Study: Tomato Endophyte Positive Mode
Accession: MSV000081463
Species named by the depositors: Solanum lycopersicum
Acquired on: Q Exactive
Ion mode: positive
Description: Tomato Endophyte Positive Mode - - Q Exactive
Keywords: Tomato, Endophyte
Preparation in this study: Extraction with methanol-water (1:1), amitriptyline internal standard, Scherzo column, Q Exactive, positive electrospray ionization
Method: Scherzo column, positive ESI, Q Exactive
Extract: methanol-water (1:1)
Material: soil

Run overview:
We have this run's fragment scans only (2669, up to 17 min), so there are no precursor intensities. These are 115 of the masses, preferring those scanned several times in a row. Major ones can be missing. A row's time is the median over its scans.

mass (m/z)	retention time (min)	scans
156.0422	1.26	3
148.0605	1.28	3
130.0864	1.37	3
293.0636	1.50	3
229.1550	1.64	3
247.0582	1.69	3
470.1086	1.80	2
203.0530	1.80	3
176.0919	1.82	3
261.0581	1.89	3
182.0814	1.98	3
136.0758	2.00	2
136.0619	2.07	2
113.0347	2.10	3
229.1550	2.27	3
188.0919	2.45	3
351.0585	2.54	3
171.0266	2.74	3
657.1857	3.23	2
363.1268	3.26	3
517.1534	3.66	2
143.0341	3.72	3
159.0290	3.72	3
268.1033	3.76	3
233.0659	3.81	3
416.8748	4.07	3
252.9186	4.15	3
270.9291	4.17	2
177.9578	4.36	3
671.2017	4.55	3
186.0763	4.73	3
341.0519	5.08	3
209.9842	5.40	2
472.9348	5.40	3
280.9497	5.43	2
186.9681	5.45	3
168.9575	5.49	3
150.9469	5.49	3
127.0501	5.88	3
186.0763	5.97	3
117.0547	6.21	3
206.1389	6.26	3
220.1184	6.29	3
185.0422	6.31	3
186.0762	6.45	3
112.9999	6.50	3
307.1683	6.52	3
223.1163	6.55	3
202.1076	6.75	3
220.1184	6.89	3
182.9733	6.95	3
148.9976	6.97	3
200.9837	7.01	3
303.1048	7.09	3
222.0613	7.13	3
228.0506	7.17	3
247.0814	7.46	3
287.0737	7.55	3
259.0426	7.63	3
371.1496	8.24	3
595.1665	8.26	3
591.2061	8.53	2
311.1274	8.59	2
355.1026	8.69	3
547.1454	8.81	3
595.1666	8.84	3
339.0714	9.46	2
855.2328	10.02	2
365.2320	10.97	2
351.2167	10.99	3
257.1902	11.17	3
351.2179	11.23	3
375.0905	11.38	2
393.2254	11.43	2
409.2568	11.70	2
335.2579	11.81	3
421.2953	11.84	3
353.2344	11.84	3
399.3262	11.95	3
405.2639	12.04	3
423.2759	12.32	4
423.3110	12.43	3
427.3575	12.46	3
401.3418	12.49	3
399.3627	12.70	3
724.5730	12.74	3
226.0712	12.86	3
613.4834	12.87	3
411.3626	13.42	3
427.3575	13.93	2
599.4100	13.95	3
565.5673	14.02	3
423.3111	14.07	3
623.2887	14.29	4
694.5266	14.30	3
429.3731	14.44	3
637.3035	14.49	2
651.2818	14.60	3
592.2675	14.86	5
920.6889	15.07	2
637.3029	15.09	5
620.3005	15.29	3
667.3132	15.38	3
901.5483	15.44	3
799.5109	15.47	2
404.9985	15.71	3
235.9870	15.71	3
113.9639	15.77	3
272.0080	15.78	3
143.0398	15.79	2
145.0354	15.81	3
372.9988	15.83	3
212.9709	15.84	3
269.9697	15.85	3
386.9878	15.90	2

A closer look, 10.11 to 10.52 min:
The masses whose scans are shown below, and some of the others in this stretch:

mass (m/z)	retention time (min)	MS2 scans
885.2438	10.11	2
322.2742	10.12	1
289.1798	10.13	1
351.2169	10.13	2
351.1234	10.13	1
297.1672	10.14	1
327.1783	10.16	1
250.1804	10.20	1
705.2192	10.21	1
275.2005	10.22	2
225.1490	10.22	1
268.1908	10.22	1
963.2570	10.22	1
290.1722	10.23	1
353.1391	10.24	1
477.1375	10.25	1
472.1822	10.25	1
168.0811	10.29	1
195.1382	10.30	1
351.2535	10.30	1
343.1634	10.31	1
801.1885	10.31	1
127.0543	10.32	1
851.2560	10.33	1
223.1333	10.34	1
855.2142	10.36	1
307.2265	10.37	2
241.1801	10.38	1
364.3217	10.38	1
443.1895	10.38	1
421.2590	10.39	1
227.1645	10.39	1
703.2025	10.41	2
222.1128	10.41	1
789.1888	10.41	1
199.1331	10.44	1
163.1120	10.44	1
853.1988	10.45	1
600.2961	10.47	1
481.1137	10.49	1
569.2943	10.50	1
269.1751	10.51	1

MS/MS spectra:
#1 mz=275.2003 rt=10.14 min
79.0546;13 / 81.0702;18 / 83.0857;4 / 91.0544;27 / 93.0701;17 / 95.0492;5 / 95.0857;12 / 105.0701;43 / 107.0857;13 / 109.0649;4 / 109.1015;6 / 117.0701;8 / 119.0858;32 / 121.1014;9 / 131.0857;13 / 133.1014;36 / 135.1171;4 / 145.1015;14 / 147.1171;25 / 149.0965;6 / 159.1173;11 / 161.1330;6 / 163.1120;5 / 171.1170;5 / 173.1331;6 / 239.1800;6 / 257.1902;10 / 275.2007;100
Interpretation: The ion is C18H27O2+. Class: Fatty Acyls.
Peak assignments:
  275.2007 C18H27O2+ precursor
  257.1902 C18H25O+ (loss of H2O)
  239.1800 C18H23+ (loss of 2 H2O)
  173.1331 C13H17+
  171.1170 C13H15+
  163.1120 C11H15O+
  161.1330 C12H17+
  159.1173 C12H15+
  149.0965 C10H13O+
  147.1171 C11H15+
  145.1015 C11H13+
  135.1171 C10H15+
  133.1014 C10H13+
  131.0857 C10H11+
  121.1014 C9H13+
  119.0858 C9H11+
  117.0701 C9H9+
  109.1015 C8H13+
  109.0649 C7H9O+
  107.0857 C8H11+
  105.0701 C8H9+
  95.0857 C7H11+
  95.0492 C6H7O+
  93.0701 C7H9+
  91.0544 C7H7+
  83.0857 C6H11+
  81.0702 C6H9+
  79.0546 C6H7+

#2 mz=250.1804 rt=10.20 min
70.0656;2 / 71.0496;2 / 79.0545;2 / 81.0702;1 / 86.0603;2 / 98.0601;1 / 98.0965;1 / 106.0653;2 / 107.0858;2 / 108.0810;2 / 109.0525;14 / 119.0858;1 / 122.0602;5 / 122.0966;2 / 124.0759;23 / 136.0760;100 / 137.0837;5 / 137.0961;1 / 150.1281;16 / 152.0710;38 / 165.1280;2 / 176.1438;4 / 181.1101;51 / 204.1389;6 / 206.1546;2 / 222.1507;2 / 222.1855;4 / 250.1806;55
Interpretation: The ion is C15H24NO2+.
Peak assignments:
  250.1806 C15H24NO2+ precursor
  204.1389 C13H18NO+ (loss of C2H6O)
  181.1101 C10H15NO2+•
  152.0710 C8H10NO2+ (loss of C7H14)
  150.1281 C10H16N+
  136.0760 C8H10NO+
  124.0759 C7H10NO+
  122.0602 C7H8NO+
  109.0525 C6H7NO+•

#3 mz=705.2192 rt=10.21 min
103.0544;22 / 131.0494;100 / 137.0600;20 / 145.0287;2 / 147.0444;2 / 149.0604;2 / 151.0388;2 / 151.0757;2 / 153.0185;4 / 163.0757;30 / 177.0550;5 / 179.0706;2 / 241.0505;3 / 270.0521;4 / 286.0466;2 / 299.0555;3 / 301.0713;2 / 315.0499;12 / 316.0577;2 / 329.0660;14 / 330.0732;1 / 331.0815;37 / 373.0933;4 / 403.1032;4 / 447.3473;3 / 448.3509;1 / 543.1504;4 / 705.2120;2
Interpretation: C37H37O14+; most likely C37H36O14 as [M+H]+. No structure assigned.
Peak assignments:
  705.2120 C37H37O14+ precursor
  373.0933 C19H17O8+
  331.0815 C17H15O7+
  329.0660 C17H13O7+
  315.0499 C16H11O7+
  177.0550 C10H9O3+
  163.0757 C10H11O2+
  153.0185 C7H5O4+
  137.0600 C8H9O2+
  131.0494 C9H7O+
  103.0544 C8H7+

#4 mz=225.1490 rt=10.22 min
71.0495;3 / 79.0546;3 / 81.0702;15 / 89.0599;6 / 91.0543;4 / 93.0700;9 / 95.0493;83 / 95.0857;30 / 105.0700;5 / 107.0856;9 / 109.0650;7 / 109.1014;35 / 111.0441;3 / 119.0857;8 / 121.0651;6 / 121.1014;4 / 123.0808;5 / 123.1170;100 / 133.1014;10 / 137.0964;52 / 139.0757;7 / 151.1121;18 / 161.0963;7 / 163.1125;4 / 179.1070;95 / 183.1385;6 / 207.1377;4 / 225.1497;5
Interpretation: The ion is C13H21O3+.
Peak assignments:
  225.1497 C13H21O3+ precursor
  183.1385 C11H19O2+ (loss of C2H2O)
  179.1070 C11H15O2+ (loss of C2H6O)
  163.1125 C11H15O+ (loss of C2H6O2)
  161.0963 C11H13O+
  151.1121 C10H15O+ (loss of C3H6O2)
  139.0757 C8H11O2+ (loss of C5H10O)
  137.0964 C9H13O+ (loss of C4H8O2)
  133.1014 C10H13+ (loss of C3H8O3)
  123.1170 C9H15+
  123.0808 C8H11O+
  121.1014 C9H13+
  121.0651 C8H9O+
  119.0857 C9H11+
  109.1014 C8H13+
  109.0650 C7H9O+
  107.0856 C8H11+
  105.0700 C8H9+
  95.0857 C7H11+
  95.0493 C6H7O+
  93.0700 C7H9+
  91.0543 C7H7+
  81.0702 C6H9+

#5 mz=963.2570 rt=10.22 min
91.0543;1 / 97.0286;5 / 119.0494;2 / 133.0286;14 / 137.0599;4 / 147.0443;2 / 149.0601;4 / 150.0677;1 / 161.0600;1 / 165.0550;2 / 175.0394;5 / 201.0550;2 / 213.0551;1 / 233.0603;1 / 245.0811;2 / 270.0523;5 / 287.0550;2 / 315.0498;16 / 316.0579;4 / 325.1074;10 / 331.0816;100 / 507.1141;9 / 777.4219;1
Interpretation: Ion formula probably C47H47O22+.
Peak assignments:
  507.1141 C23H23O13+
  331.0816 C17H15O7+
  325.1074 C19H17O5+
  315.0498 C16H11O7+
  175.0394 C10H7O3+
  137.0599 C8H9O2+
  133.0286 C8H5O2+
  97.0286 C5H5O2+

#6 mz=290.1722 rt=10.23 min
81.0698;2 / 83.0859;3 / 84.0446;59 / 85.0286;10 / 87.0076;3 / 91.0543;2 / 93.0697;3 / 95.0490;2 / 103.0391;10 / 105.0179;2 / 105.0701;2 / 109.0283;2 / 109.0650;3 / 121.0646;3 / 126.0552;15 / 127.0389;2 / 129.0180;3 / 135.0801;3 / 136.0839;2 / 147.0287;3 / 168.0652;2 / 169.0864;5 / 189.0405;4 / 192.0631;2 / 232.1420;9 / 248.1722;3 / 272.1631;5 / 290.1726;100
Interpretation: C15H25NNaO3+; most likely C15H25NO3 as [M+Na]+. No structure assigned. Another ion of the same compound would help confirm this.
Peak assignments:
  290.1726 C15H25NNaO3+ precursor
  272.1631 C15H23NNaO2+ (loss of H2O)
  169.0864 C9H13O3+
  168.0652 C8H10NO3+
  135.0801 C9H11O+
  126.0552 C6H8NO2+
  121.0646 C8H9O+
  109.0650 C7H9O+
  103.0391 C4H7O3+
  93.0697 C7H9+
  91.0543 C7H7+
  87.0076 C3H3O3+
  85.0286 C4H5O2+
  84.0446 C4H6NO+
  83.0859 C6H11+

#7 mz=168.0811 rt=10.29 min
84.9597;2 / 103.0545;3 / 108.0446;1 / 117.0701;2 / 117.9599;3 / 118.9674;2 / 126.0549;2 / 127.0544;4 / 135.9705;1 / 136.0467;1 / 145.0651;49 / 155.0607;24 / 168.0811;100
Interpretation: Ion formula probably C12H10N+. Another ion of the same compound would help confirm this.

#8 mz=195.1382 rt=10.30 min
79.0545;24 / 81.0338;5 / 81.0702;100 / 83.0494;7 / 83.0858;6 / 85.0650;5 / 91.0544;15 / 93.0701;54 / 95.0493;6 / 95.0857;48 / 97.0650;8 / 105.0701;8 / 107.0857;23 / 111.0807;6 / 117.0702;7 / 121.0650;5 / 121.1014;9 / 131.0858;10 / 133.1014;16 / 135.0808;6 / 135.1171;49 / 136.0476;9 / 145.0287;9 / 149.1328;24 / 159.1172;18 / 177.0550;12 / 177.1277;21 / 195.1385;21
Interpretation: The ion is C12H19O2+.
Peak assignments:
  195.1385 C12H19O2+ precursor
  177.1277 C12H17O+ (loss of H2O)
  159.1172 C12H15+ (loss of 2 H2O)
  149.1328 C11H17+ (loss of CH2O2)
  135.1171 C10H15+ (loss of C2H4O2)
  135.0808 C9H11O+ (loss of C3H8O)
  133.1014 C10H13+ (loss of C2H6O2)
  131.0858 C10H11+
  121.1014 C9H13+ (loss of C3H6O2)
  121.0650 C8H9O+ (loss of C4H10O)
  117.0702 C9H9+
  111.0807 C7H11O+ (loss of C5H8O)
  107.0857 C8H11+ (loss of C4H8O2)
  105.0701 C8H9+ (loss of C4H10O2)
  97.0650 C6H9O+ (loss of C6H10O)
  95.0857 C7H11+
  95.0493 C6H7O+
  93.0701 C7H9+
  91.0544 C7H7+
  85.0650 C5H9O+
  83.0858 C6H11+
  83.0494 C5H7O+
  81.0702 C6H9+
  81.0338 C5H5O+
  79.0545 C6H7+

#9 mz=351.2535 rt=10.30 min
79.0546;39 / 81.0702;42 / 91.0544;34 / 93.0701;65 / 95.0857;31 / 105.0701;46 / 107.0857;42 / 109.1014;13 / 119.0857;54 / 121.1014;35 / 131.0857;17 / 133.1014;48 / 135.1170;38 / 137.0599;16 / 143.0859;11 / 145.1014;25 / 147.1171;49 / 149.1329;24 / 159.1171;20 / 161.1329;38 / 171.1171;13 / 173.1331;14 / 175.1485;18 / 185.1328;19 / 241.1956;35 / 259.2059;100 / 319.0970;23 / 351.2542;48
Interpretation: Probably MG 18:4, C21H34O4, as [M+H]+.
Peak assignments:
  351.2542 C21H35O4+ precursor
  259.2059 C18H27O+ (loss of C3H8O3)
  241.1956 C18H25+
  185.1328 C14H17+
  175.1485 C13H19+
  173.1331 C13H17+
  171.1171 C13H15+
  161.1329 C12H17+
  159.1171 C12H15+
  149.1329 C11H17+
  147.1171 C11H15+
  145.1014 C11H13+
  143.0859 C11H11+
  137.0599 C8H9O2+
  135.1170 C10H15+
  133.1014 C10H13+
  131.0857 C10H11+
  121.1014 C9H13+
  119.0857 C9H11+
  109.1014 C8H13+
  107.0857 C8H11+
  105.0701 C8H9+
  95.0857 C7H11+
  93.0701 C7H9+
  91.0544 C7H7+
  81.0702 C6H9+
  79.0546 C6H7+

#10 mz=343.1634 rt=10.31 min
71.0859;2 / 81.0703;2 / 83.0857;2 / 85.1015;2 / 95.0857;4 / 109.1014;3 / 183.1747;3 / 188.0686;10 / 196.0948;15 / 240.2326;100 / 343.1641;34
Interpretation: C17H24N2NaO4+; most likely C17H24N2O4 as [M+Na]+. No structure assigned. Some main peaks are unassigned, so the spectrum may be mixed.

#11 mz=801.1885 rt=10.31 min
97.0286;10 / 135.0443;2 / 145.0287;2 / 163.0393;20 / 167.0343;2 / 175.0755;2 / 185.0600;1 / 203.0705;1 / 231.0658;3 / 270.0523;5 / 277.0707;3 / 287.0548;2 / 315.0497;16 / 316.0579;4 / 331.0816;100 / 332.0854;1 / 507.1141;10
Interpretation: C37H37O20+; most likely C37H36O20 as [M+H]+. No structure assigned. Class: Flavonoids.
Peak assignments:
  507.1141 C23H23O13+
  331.0816 C17H15O7+
  315.0497 C16H11O7+
  163.0393 C9H7O3+
  97.0286 C5H5O2+
Structure candidates for C37H36O20 [M+H]+, most likely first:
  COc1cc(-c2cc(=O)c3c(O)cc(OC4OC(C(=O)O)C(O)C(O)C4OC4OCC(O)(COC(=O)C=Cc5ccc(O)c(O)c5)C4O)cc3o2)cc(OC)c1O (in silico), p=0.11
  other, p=0.89

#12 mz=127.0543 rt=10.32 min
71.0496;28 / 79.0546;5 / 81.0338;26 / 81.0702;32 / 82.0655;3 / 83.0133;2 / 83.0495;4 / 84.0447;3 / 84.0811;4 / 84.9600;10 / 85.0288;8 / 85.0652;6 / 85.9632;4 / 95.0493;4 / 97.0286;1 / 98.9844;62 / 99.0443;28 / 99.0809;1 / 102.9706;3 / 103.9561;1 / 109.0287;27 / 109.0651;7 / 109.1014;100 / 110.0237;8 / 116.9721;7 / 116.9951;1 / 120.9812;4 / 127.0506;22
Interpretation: Ion formula probably C10H7+. A better scan would help confirm this. Some main peaks are unassigned, so the spectrum may be mixed.

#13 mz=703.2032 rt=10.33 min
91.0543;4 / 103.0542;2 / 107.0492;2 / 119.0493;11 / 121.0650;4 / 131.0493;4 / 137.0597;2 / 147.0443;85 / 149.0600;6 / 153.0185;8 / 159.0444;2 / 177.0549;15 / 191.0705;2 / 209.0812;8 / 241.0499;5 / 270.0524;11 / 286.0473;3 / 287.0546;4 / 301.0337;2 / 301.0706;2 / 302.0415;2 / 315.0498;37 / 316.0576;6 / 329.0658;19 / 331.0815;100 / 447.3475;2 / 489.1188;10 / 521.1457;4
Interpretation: Ion formula probably C37H35O14+.
Peak assignments:
  489.1188 C27H21O9+
  331.0815 C17H15O7+
  329.0658 C17H13O7+
  315.0498 C16H11O7+
  270.0524 C15H10O5+•
  241.0499 C14H9O4+
  209.0812 C11H13O4+
  177.0549 C10H9O3+
  153.0185 C7H5O4+
  149.0600 C9H9O2+
  147.0443 C9H7O2+
  131.0493 C9H7O+
  119.0493 C8H7O+
  91.0543 C7H7+

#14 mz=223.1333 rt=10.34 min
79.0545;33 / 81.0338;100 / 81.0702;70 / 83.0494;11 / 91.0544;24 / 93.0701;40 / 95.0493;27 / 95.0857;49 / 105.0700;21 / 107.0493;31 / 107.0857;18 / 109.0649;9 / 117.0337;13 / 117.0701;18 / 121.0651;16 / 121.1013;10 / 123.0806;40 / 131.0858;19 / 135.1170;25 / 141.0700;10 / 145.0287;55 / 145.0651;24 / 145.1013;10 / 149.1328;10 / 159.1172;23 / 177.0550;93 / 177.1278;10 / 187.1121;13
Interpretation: The ion is C13H19O3+.
Peak assignments:
  187.1121 C13H15O+ (loss of 2 H2O)
  177.1278 C12H17O+ (loss of CH2O2)
  159.1172 C12H15+ (loss of CH2O2 + H2O)
  149.1328 C11H17+ (loss of C2H2O3)
  145.1013 C11H13+ (loss of C2H6O3)
  145.0651 C10H9O+
  141.0700 C11H9+
  135.1170 C10H15+ (loss of C3H4O3)
  131.0858 C10H11+ (loss of C3H8O3)
  123.0806 C8H11O+
  121.1013 C9H13+
  121.0651 C8H9O+
  117.0701 C9H9+
  117.0337 C8H5O+
  109.0649 C7H9O+
  107.0857 C8H11+
  107.0493 C7H7O+
  105.0700 C8H9+
  95.0857 C7H11+
  95.0493 C6H7O+
  93.0701 C7H9+
  91.0544 C7H7+
  83.0494 C5H7O+
  81.0702 C6H9+
  81.0338 C5H5O+
  79.0545 C6H7+

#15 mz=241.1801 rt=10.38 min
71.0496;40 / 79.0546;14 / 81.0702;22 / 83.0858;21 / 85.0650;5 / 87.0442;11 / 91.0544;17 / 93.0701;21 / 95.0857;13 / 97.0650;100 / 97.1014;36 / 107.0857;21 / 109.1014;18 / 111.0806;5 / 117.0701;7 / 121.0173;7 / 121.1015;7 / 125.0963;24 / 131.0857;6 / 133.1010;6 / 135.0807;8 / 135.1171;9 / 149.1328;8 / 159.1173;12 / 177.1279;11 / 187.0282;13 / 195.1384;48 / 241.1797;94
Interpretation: The ion is C14H25O3+.
Peak assignments:
  241.1797 C14H25O3+ precursor
  195.1384 C12H19O2+ (loss of C2H6O)
  177.1279 C12H17O+
  159.1173 C12H15+
  149.1328 C11H17+ (loss of C3H8O3)
  135.1171 C10H15+
  131.0857 C10H11+
  125.0963 C8H13O+
  121.1015 C9H13+
  117.0701 C9H9+
  111.0806 C7H11O+
  109.1014 C8H13+
  107.0857 C8H11+
  97.1014 C7H13+
  97.0650 C6H9O+
  95.0857 C7H11+
  93.0701 C7H9+
  91.0544 C7H7+
  87.0442 C4H7O2+
  85.0650 C5H9O+
  83.0858 C6H11+
  81.0702 C6H9+
  79.0546 C6H7+
  71.0496 C4H7O+

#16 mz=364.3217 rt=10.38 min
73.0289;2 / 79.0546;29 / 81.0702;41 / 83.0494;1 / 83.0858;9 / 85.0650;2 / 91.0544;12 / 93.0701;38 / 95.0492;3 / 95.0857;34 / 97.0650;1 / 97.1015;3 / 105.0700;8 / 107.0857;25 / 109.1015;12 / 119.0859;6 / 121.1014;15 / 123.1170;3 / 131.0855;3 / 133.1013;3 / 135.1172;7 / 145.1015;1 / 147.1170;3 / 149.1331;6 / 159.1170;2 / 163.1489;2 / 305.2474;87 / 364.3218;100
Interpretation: C23H42NO2+; most likely C23H42NO2 as [M]+. No structure assigned. Class: Organonitrogen compounds.
Peak assignments:
  364.3218 C23H42NO2+ precursor
  305.2474 C20H33O2+ (loss of C3H9N)
  149.1331 C11H17+
  135.1172 C10H15+
  121.1014 C9H13+
  119.0859 C9H11+
  109.1015 C8H13+
  107.0857 C8H11+
  105.0700 C8H9+
  95.0857 C7H11+
  93.0701 C7H9+
  91.0544 C7H7+
  83.0858 C6H11+
  81.0702 C6H9+
  79.0546 C6H7+

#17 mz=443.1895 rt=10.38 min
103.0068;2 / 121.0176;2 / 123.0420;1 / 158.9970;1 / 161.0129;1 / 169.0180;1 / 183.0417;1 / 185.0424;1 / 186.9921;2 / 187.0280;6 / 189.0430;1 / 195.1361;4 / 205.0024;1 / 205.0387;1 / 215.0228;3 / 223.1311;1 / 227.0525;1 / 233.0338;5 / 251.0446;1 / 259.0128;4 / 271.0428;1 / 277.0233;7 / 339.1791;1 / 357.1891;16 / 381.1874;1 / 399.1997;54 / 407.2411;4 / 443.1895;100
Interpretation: C19H32NaO10+; most likely C19H32O10 as [M+Na]+. No structure assigned. A better scan would help confirm this.
Peak assignments:
  443.1895 C19H32NaO10+ precursor
  399.1997 C18H32NaO8+ (loss of CO2)
  357.1891 C16H30NaO7+ (loss of C3H2O3)
  195.1361 C10H20NaO2+

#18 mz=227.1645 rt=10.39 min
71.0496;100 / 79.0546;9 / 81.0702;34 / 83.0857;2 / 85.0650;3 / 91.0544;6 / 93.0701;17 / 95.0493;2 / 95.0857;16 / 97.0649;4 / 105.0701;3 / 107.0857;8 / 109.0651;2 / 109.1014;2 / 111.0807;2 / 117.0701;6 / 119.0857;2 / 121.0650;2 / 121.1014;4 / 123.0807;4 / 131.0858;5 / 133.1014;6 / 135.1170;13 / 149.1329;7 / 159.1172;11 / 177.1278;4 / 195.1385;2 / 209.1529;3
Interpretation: The ion is C13H23O3+.
Peak assignments:
  159.1172 C12H15+
  149.1329 C11H17+ (loss of C2H6O3)
  135.1170 C10H15+ (loss of C3H8O3)
  133.1014 C10H13+
  131.0858 C10H11+
  121.1014 C9H13+
  117.0701 C9H9+
  107.0857 C8H11+
  97.0649 C6H9O+
  95.0857 C7H11+
  93.0701 C7H9+
  91.0544 C7H7+
  81.0702 C6H9+
  79.0546 C6H7+
  71.0496 C4H7O+

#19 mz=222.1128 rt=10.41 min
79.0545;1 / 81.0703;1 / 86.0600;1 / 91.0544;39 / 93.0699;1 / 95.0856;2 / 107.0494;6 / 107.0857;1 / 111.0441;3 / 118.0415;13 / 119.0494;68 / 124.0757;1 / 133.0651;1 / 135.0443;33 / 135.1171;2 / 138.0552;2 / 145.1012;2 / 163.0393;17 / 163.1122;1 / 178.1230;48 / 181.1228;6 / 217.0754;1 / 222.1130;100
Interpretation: The ion is C12H16NO3+.
Peak assignments:
  222.1130 C12H16NO3+ precursor
  178.1230 C11H16NO+ (loss of CO2)
  163.0393 C9H7O3+ (loss of C3H9N)
  135.0443 C8H7O2+ (loss of C4H9NO)
  119.0494 C8H7O+
  118.0415 C8H6O+•
  107.0494 C7H7O+
  91.0544 C7H7+

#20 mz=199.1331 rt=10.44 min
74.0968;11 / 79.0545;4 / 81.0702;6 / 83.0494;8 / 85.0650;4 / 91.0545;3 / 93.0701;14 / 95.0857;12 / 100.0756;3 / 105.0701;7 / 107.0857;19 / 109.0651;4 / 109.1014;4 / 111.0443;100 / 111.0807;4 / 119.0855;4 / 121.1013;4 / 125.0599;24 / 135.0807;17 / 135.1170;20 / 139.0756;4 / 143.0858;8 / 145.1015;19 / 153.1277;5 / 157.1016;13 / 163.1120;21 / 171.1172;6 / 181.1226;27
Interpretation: The ion is C11H19O3+.
Peak assignments:
  181.1226 C11H17O2+ (loss of H2O)
  163.1120 C11H15O+ (loss of 2 H2O)
  153.1277 C10H17O+ (loss of CH2O2)
  145.1015 C11H13+ (loss of 3 H2O)
  139.0756 C8H11O2+ (loss of C3H8O)
  135.1170 C10H15+ (loss of CH2O2 + H2O)
  135.0807 C9H11O+
  125.0599 C7H9O2+ (loss of C4H10O)
  119.0855 C9H11+
  111.0807 C7H11O+ (loss of C4H8O2)
  111.0443 C6H7O2+ (loss of C5H12O)
  107.0857 C8H11+ (loss of C3H8O3)
  105.0701 C8H9+
  95.0857 C7H11+
  93.0701 C7H9+
  85.0650 C5H9O+
  83.0494 C5H7O+
  81.0702 C6H9+
  79.0545 C6H7+

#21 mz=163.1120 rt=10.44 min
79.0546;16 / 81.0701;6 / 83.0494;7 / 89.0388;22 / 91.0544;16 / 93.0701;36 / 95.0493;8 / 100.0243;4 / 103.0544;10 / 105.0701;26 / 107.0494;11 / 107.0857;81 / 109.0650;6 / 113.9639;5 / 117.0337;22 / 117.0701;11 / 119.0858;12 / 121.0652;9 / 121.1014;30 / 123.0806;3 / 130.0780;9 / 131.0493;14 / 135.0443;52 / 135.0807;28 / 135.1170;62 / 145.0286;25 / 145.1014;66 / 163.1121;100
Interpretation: The ion is C11H15O+.
Peak assignments:
  163.1121 C11H15O+ precursor
  145.1014 C11H13+ (loss of H2O)
  135.1170 C10H15+ (loss of CO)
  135.0807 C9H11O+ (loss of C2H4)
  130.0780 C10H10+•
  123.0806 C8H11O+ (loss of C3H4)
  121.1014 C9H13+ (loss of C2H2O)
  121.0652 C8H9O+ (loss of C3H6)
  119.0858 C9H11+ (loss of C2H4O)
  117.0701 C9H9+ (loss of C2H6O)
  109.0650 C7H9O+ (loss of C4H6)
  107.0857 C8H11+ (loss of C3H4O)
  107.0494 C7H7O+ (loss of C4H8)
  105.0701 C8H9+ (loss of C3H6O)
  103.0544 C8H7+ (loss of C3H8O)
  95.0493 C6H7O+ (loss of C5H8)
  93.0701 C7H9+ (loss of C4H6O)
  91.0544 C7H7+ (loss of C4H8O)
  89.0388 C7H5+ (loss of C4H10O)
  83.0494 C5H7O+ (loss of C6H8)
  81.0701 C6H9+ (loss of C5H6O)
  79.0546 C6H7+ (loss of C5H8O)

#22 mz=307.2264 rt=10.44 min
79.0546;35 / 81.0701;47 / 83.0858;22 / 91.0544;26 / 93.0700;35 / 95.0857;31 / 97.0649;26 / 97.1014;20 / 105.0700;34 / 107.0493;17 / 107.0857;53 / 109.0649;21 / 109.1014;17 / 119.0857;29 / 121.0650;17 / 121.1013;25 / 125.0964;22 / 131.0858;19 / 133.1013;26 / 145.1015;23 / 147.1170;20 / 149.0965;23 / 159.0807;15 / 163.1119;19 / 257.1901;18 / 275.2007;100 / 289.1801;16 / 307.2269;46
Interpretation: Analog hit: FA 18:2;O3 | [M+H-2H2O]+ | delta +14.0157 | +CH2. (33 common, 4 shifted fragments) That gives C19H31O3+. Most simply one more CH2 (methylated form or homolog), position undetermined. The formula is firmer than the structure.
Peak assignments:
  307.2269 C19H31O3+ precursor
  275.2007 C18H27O2+ (loss of CH4O)
  257.1901 C18H25O+
  163.1119 C11H15O+
  149.0965 C10H13O+
  147.1170 C11H15+
  145.1015 C11H13+
  133.1013 C10H13+
  131.0858 C10H11+
  125.0964 C8H13O+
  121.1013 C9H13+
  121.0650 C8H9O+
  119.0857 C9H11+
  109.1014 C8H13+
  109.0649 C7H9O+
  107.0857 C8H11+
  107.0493 C7H7O+
  105.0700 C8H9+
  97.1014 C7H13+
  97.0649 C6H9O+
  95.0857 C7H11+
  93.0700 C7H9+
  91.0544 C7H7+
  83.0858 C6H11+
  81.0701 C6H9+
  79.0546 C6H7+

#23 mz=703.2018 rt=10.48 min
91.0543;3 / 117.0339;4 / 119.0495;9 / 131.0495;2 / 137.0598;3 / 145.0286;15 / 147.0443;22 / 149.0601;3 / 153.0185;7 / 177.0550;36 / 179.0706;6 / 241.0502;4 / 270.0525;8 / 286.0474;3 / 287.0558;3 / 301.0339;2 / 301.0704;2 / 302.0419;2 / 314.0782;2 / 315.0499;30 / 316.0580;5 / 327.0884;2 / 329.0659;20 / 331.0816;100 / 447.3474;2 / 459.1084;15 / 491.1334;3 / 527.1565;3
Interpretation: Ion formula probably C37H35O14+.
Peak assignments:
  459.1084 C26H19O8+
  331.0816 C17H15O7+
  329.0659 C17H13O7+
  315.0499 C16H11O7+
  241.0502 C14H9O4+
  179.0706 C10H11O3+
  177.0550 C10H9O3+
  153.0185 C7H5O4+
  147.0443 C9H7O2+
  145.0286 C9H5O2+
  119.0495 C8H7O+

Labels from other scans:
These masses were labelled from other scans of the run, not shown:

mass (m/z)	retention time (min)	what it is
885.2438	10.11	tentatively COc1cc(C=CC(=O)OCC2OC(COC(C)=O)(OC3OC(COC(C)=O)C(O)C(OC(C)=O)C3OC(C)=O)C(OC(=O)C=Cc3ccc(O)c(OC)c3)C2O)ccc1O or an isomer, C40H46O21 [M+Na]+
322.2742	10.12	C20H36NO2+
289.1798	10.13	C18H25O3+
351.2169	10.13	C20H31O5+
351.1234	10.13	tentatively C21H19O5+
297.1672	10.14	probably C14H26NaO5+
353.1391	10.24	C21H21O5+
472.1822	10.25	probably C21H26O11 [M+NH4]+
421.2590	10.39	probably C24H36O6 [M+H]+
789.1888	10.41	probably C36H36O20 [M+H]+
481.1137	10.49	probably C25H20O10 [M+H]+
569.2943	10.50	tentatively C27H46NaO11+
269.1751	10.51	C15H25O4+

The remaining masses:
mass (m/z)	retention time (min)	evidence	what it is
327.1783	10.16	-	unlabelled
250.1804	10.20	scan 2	C15H24NO2+
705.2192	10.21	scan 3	probably C37H36O14 [M+H]+
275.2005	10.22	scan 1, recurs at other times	C18H27O2+ (perhaps background, or a peak's tail)
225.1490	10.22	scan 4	C13H21O3+
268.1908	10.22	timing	probably [M+H]+ of the molecule that gives 290.1722 (C15H25NO3)
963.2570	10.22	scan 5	tentatively C47H47O22+
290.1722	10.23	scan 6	probably C15H25NO3 [M+Na]+
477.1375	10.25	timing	probably [M+Na]+ of the molecule that gives 472.1822 (C21H26O11)
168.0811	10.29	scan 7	tentatively C12H10N+
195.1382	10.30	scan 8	C12H19O2+
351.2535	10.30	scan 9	likely MG 18:4, C21H34O4 [M+H]+
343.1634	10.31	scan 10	probably C17H24N2O4 [M+Na]+ (the spectrum may be mixed)
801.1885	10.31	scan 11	probably C37H36O20 [M+H]+
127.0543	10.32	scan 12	tentatively C10H7+ (the spectrum may be mixed)
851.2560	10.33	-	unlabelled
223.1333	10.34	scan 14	C13H19O3+
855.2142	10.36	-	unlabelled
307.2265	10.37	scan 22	C19H31O3+
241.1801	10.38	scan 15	C14H25O3+
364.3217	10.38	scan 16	probably C23H42NO2 [M]+
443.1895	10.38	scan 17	probably C19H32O10 [M+Na]+
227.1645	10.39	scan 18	C13H23O3+
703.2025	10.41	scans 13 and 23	tentatively C37H35O14+
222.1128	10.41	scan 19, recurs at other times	C12H16NO3+ (perhaps background, or a peak's tail)
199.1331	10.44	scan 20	C11H19O3+
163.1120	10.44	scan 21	C11H15O+
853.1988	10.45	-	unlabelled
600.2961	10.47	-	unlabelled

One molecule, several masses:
- At 10.23 min, 2 masses probably come from one molecule, C15H25NO3: 290.1722 [M+Na]+ and 268.1908 [M+H]+.
- At 10.25 min, 2 masses probably come from one molecule, C21H26O11: 472.1822 [M+NH4]+ and 477.1375 [M+Na]+.